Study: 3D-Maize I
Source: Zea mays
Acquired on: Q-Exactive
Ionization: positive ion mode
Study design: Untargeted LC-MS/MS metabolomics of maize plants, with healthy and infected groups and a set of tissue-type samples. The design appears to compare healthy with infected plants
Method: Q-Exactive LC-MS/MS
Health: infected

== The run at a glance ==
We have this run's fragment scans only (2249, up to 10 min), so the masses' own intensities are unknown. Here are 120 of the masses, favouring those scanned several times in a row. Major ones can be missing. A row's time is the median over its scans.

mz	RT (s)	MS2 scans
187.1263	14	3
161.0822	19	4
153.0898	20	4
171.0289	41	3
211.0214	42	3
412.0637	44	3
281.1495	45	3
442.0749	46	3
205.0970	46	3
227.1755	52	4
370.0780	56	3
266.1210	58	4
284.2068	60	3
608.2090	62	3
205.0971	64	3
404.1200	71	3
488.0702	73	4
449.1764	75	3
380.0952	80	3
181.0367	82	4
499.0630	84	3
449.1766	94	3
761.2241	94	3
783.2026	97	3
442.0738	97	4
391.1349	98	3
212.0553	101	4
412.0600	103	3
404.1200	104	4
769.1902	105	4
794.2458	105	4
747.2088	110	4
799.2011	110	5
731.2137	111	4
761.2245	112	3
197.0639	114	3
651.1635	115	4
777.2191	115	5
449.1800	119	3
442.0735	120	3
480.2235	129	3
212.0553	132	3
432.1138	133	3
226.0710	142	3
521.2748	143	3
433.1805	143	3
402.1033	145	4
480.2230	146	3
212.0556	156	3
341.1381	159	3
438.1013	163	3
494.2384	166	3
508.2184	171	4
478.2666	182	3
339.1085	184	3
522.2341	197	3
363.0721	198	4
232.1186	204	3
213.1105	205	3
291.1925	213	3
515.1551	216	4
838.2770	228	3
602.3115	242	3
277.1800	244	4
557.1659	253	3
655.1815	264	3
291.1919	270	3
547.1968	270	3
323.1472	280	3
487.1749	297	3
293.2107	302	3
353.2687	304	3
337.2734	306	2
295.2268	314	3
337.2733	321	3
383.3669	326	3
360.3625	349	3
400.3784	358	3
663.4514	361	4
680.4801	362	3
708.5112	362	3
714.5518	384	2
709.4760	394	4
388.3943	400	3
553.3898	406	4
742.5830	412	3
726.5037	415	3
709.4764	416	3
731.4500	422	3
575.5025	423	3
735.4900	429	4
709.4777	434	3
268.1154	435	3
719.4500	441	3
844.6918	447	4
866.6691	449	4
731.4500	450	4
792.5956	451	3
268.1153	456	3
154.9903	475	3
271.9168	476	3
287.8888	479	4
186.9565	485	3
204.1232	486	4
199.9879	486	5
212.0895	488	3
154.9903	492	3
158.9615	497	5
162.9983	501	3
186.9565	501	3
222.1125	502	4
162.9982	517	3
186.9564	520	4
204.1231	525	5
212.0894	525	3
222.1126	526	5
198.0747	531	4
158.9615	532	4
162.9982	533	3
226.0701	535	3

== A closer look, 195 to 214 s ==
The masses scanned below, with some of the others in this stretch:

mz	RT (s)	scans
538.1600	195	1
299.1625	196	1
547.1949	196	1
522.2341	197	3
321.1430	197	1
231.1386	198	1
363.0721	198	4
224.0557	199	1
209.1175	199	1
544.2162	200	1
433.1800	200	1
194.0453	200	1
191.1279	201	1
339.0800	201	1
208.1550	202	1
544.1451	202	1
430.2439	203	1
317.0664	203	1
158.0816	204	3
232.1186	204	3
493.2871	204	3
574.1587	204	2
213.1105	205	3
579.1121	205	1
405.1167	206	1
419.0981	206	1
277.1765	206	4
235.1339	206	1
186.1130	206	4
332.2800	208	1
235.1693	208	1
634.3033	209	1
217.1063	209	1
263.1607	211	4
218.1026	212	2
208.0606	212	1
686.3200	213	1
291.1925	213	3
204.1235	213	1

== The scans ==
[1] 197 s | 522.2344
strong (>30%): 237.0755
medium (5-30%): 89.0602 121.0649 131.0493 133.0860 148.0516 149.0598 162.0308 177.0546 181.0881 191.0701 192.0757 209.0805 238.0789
Small ions: 89.0602 C4H9O2+. No formula scored well. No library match.

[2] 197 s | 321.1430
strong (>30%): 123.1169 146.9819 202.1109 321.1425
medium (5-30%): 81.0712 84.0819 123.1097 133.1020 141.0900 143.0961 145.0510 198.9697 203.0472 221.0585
Small ions: 133.1020 C10H13+, 123.1169 C9H15+. No formula scored well. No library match.

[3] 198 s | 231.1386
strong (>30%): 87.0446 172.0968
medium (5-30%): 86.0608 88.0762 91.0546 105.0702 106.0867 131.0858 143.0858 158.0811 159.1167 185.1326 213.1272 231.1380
The ion is C15H19O2+.
Peak assignments: 87.0446: C4H7O2+; 91.0546: C7H7+; 105.0702: C8H9+; 131.0858: C10H11+; 143.0858: C11H11+ loss of C4H8O2; 159.1167: C12H15+ loss of C3H4O2; 185.1326: C14H17+ loss of CH2O2; 213.1272: C15H17O+ loss of H2O; 231.1380: C15H19O2+ precursor
Candidates, with the chance of each: Dehydrocostus lactone, C=C1C(=O)OC2C1CCC(=C)C1CCC(=C)C12 as [M+H]+, p=0.08; Atractylenolide III, C=C1CCCC2(C)CC3(O)OC(=O)C(C)=C3CC12 as [M+H-H2O]+, p=0.04; C=C1C(=O)OC2C1CCC1(C)C3CC3C(=C)C21 as [M+H]+, p=0.03; other, p=0.85

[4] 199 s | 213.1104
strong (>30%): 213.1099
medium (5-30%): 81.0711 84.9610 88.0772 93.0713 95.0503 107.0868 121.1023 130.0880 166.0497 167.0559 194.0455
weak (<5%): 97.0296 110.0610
Best ion formula, uncertain: C9H18NaO4+. Another ion of the same compound would help confirm this.

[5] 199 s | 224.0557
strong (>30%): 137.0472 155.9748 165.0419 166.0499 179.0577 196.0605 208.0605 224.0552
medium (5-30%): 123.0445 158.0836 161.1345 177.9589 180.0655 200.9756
The ion is C10H10NO5+. A better scan would help confirm this.

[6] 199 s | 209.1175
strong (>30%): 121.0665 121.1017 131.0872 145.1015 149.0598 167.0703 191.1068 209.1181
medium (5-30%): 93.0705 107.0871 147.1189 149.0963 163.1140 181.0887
The ion is C12H17O3+. Another ion of the same compound would help confirm this.
Peak assignments: 93.0705: C7H9+; 121.1017: C9H13+ loss of C3H4O3; 145.1015: C11H13+ loss of CH2O2 + H2O; 149.0598: C9H9O2+ loss of C3H8O; 149.0963: C10H13O+ loss of C2H4O2; 167.0703: C9H11O3+ loss of C3H6; 191.1068: C12H15O2+ loss of H2O; 209.1181: C12H17O3+ precursor

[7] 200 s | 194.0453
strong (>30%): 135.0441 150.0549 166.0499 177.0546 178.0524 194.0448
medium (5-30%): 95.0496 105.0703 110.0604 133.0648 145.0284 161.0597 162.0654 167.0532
Best ion formula, uncertain: C9H8NO4+. A better scan would help confirm this.
Peak assignments: 95.0496: C6H7O+ loss of C3HNO3; 110.0604: C6H8NO+ loss of C3O3; 135.0441: C8H7O2+ loss of CHNO2; 150.0549: C8H8NO2+ loss of CO2; 166.0499: C8H8NO3+ loss of CO; 194.0448: C9H8NO4+ precursor

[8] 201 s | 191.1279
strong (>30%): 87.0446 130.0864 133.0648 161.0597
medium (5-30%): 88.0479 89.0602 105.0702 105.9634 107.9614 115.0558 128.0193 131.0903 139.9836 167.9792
C9H19O4+; most likely C9H18O4 as [M+H]+. No structure assigned. Some main peaks are unassigned, so the spectrum may be mixed.

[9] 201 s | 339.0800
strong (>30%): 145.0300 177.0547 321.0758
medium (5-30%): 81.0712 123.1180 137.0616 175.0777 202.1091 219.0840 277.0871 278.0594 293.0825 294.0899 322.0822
No formula scored well. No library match.

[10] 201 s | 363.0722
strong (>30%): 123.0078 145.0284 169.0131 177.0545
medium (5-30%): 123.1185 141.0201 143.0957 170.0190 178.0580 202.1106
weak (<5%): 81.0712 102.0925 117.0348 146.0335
C17H15O9+; most likely C17H14O9 as [M+H]+. No structure assigned.
Peak assignments: 117.0348: C8H5O+; 145.0284: C9H5O2+; 169.0131: C7H5O5+; 177.0545: C10H9O3+

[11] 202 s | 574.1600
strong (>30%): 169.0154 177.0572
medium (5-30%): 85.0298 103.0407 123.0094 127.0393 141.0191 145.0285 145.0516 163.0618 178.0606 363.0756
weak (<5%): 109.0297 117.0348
Small ions: 141.0191 C6H5O4+, 127.0393 C6H7O3+. No formula scored well. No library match.

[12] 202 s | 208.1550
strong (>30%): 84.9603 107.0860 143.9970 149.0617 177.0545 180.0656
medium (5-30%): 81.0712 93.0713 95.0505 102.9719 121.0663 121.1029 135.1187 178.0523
Comes out with scan 8, and the two masses fit one molecule, C9H18O4, as [M+H]+ there and [M+NH4]+ here. From this scan alone: No formula scored well. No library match.

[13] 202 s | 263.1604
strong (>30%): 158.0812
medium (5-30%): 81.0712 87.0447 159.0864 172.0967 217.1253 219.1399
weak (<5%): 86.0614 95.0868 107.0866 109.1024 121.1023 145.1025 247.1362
Best ion formula, uncertain: C11H23N2O5+.
Peak assignments: 87.0447: C4H7O2+; 95.0868: C7H11+; 158.0812: C7H12NO3+; 172.0967: C8H14NO3+ loss of C3H9NO2
Candidates, with the chance of each: NCCOCCOCCNC(=O)CCCC(=O)O as [M+H]+, p=0.06; 2-(butanoylamino)-5-ethoxy-5-oxopentanoic acid, CCCC(=O)NC(CCC(=O)OCC)C(=O)O as [M+NH4]+, p=0.06; other, p=0.88

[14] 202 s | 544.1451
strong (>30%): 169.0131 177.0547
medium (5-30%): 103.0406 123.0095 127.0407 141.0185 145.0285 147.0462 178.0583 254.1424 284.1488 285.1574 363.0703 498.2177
C26H26NO12+; most likely C26H22O12 as [M+NH4]+. No structure assigned.
Peak assignments: 141.0185: C6H5O4+; 145.0285: C9H5O2+; 169.0131: C7H5O5+; 177.0547: C10H9O3+

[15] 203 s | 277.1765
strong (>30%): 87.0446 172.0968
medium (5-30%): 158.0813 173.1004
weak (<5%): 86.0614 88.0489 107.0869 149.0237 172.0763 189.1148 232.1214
Best ion formula, uncertain: C12H25N2O5+.
Peak assignments: 87.0446: C4H7O2+; 149.0237: C8H5O3+; 158.0813: C7H12NO3+; 172.0968: C8H14NO3+

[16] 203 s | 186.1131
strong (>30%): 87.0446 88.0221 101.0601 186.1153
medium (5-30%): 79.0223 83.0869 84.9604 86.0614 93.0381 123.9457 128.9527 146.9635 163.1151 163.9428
Best ion formula, uncertain: C9H16NO3+.
Peak assignments: 87.0446: C4H7O2+ loss of C5H9NO; 101.0601: C5H9O2+ loss of C4H7NO; 186.1153: C9H16NO3+ precursor

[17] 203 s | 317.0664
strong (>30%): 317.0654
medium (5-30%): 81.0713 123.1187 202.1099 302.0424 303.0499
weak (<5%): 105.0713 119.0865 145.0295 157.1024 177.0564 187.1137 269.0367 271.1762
The ion is C16H13O7+.

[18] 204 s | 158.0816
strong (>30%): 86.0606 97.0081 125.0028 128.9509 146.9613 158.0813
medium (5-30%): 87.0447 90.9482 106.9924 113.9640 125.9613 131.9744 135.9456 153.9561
The ion is C7H12NO3+. Another ion of the same compound would help confirm this. Some main peaks are unassigned, so the spectrum may be mixed.

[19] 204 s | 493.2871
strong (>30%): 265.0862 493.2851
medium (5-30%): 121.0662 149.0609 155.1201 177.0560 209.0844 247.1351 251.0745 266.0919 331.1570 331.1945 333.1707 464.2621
No formula scored well. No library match.

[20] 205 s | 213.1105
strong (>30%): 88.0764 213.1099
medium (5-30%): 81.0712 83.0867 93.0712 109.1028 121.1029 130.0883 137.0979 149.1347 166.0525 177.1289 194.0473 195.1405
Elutes with scan 8, and the two masses fit one molecule, C9H18O4, as [M+H]+ there and [M+Na]+ here. From this scan alone: Small ions: 88.0764 C4H10NO+. No formula scored well. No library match.

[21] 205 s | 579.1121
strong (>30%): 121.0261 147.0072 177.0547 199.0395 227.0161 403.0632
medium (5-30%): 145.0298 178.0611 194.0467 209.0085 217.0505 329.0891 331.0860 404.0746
Best ion formula, uncertain: C27H24NaO13+.
Peak assignments: 121.0261: C5H6NaO2+; 145.0298: C9H5O2+; 177.0547: C10H9O3+; 199.0395: C12H7O3+; 209.0085: C9H5O6+; 217.0505: C12H9O4+; 227.0161: C7H8NaO7+; 329.0891: C14H17O9+

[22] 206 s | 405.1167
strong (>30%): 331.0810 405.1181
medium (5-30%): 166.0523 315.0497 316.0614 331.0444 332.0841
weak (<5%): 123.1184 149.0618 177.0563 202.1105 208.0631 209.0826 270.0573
Best ion formula, uncertain: C20H21O9+.
Peak assignments: 315.0497: C16H11O7+ loss of C4H10O2; 331.0810: C17H15O7+ loss of C3H6O2; 405.1181: C20H21O9+ precursor

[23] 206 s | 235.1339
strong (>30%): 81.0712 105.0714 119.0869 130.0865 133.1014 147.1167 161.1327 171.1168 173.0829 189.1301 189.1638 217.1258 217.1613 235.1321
Losses from the precursor: CH2O2 to 189.1301. Small ions: 171.1168 C13H15+, 161.1327 C12H17+, 147.1167 C11H15+, 133.1014 C10H13+. No formula scored well. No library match.

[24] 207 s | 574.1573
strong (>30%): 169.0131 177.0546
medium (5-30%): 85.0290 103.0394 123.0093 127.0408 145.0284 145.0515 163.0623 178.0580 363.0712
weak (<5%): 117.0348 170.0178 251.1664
Best ion formula, uncertain: C27H28NO13+.
Peak assignments: 85.0290: C4H5O2+; 103.0394: C4H7O3+; 145.0284: C9H5O2+; 169.0131: C7H5O5+; 177.0546: C10H9O3+; 363.0712: C17H15O9+

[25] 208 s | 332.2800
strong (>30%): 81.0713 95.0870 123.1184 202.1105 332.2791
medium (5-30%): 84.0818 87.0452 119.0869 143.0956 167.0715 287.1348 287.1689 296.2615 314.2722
The ion is C18H38NO4+. A better scan would help confirm this.

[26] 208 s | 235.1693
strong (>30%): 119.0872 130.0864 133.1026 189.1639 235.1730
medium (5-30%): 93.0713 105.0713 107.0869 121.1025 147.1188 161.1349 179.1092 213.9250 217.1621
Losses from the precursor: CH2O2 to 189.1639. No formula scored well. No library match.

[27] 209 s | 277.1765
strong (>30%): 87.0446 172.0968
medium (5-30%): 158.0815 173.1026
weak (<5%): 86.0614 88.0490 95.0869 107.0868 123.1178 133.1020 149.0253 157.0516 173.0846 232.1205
Best ion formula, uncertain: C12H25N2O5+.
Peak assignments: 87.0446: C4H7O2+; 158.0815: C7H12NO3+; 172.0968: C8H14NO3+

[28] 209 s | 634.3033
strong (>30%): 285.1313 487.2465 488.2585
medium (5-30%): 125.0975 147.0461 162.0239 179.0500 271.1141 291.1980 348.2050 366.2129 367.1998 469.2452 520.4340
Best ion formula, uncertain: C28H48N3O11S+. A better scan would help confirm this.
Peak assignments: 125.0975: C8H13O+; 271.1141: C8H19N2O8+; 348.2050: C19H28N2O4+•; 366.2129: C16H32NO8+; 469.2452: C24H37O9+; 487.2465: C26H35N2O7+; 488.2585: C26H38N3O4S+

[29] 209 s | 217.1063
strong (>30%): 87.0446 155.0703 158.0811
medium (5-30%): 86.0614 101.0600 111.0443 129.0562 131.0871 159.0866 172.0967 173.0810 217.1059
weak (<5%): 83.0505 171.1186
Best ion formula, uncertain: C9H14N4NaO+. The call may need more than this one scan.

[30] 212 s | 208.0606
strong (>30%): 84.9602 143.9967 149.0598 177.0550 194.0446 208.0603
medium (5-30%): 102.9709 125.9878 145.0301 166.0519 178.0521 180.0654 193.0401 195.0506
Best ion formula, uncertain: C10H10NO4+.

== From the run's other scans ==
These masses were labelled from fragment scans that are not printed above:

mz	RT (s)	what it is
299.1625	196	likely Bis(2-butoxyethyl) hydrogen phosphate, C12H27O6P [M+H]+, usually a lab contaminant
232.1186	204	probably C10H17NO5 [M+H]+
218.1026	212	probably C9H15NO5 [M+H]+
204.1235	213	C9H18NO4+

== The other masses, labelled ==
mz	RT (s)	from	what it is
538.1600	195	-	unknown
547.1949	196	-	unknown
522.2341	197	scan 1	unknown
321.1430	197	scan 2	unknown
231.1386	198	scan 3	C15H19O2+
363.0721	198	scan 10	probably C17H14O9 [M+H]+
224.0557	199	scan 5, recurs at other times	probably C10H10NO5+ (perhaps background, or a peak's tail)
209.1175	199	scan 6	probably C12H17O3+
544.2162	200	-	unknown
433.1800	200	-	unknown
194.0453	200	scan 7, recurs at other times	tentatively C9H8NO4+ (perhaps background, or a peak's tail)
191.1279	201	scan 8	probably C9H18O4 [M+H]+ (the spectrum may be mixed)
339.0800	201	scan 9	unknown
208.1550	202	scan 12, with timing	probably [M+NH4]+ of the molecule that gives 191.1279 (C9H18O4)
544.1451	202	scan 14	probably C26H22O12 [M+NH4]+
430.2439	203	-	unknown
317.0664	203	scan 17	probably C16H13O7+
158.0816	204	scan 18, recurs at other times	probably C7H12NO3+ (the spectrum may be mixed) (perhaps background, or a peak's tail)
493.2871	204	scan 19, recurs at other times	unknown (perhaps background, or a peak's tail)
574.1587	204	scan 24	tentatively C27H28NO13+
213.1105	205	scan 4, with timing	probably [M+Na]+ of the molecule that gives 191.1279 (C9H18O4)
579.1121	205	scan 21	tentatively C27H24NaO13+
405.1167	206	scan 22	tentatively C20H21O9+
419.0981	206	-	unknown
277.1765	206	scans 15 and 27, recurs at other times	tentatively C12H25N2O5+ (perhaps background, or a peak's tail)
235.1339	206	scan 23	unknown
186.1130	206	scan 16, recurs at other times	tentatively C9H16NO3+ (perhaps background, or a peak's tail)
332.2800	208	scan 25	probably C18H38NO4+
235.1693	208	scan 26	unknown
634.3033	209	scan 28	tentatively C28H48N3O11S+
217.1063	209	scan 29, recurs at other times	tentatively C9H14N4NaO+ (perhaps background, or a peak's tail)
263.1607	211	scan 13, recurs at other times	tentatively C11H23N2O5+ (perhaps background, or a peak's tail)
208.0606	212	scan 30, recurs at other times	tentatively C10H10NO4+ (perhaps background, or a peak's tail)
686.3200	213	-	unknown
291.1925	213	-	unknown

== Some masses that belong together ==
- At 201 s, 3 masses probably come from one molecule, C9H18O4: 191.1279 [M+H]+, 213.1105 [M+Na]+ and 208.1550 [M+NH4]+.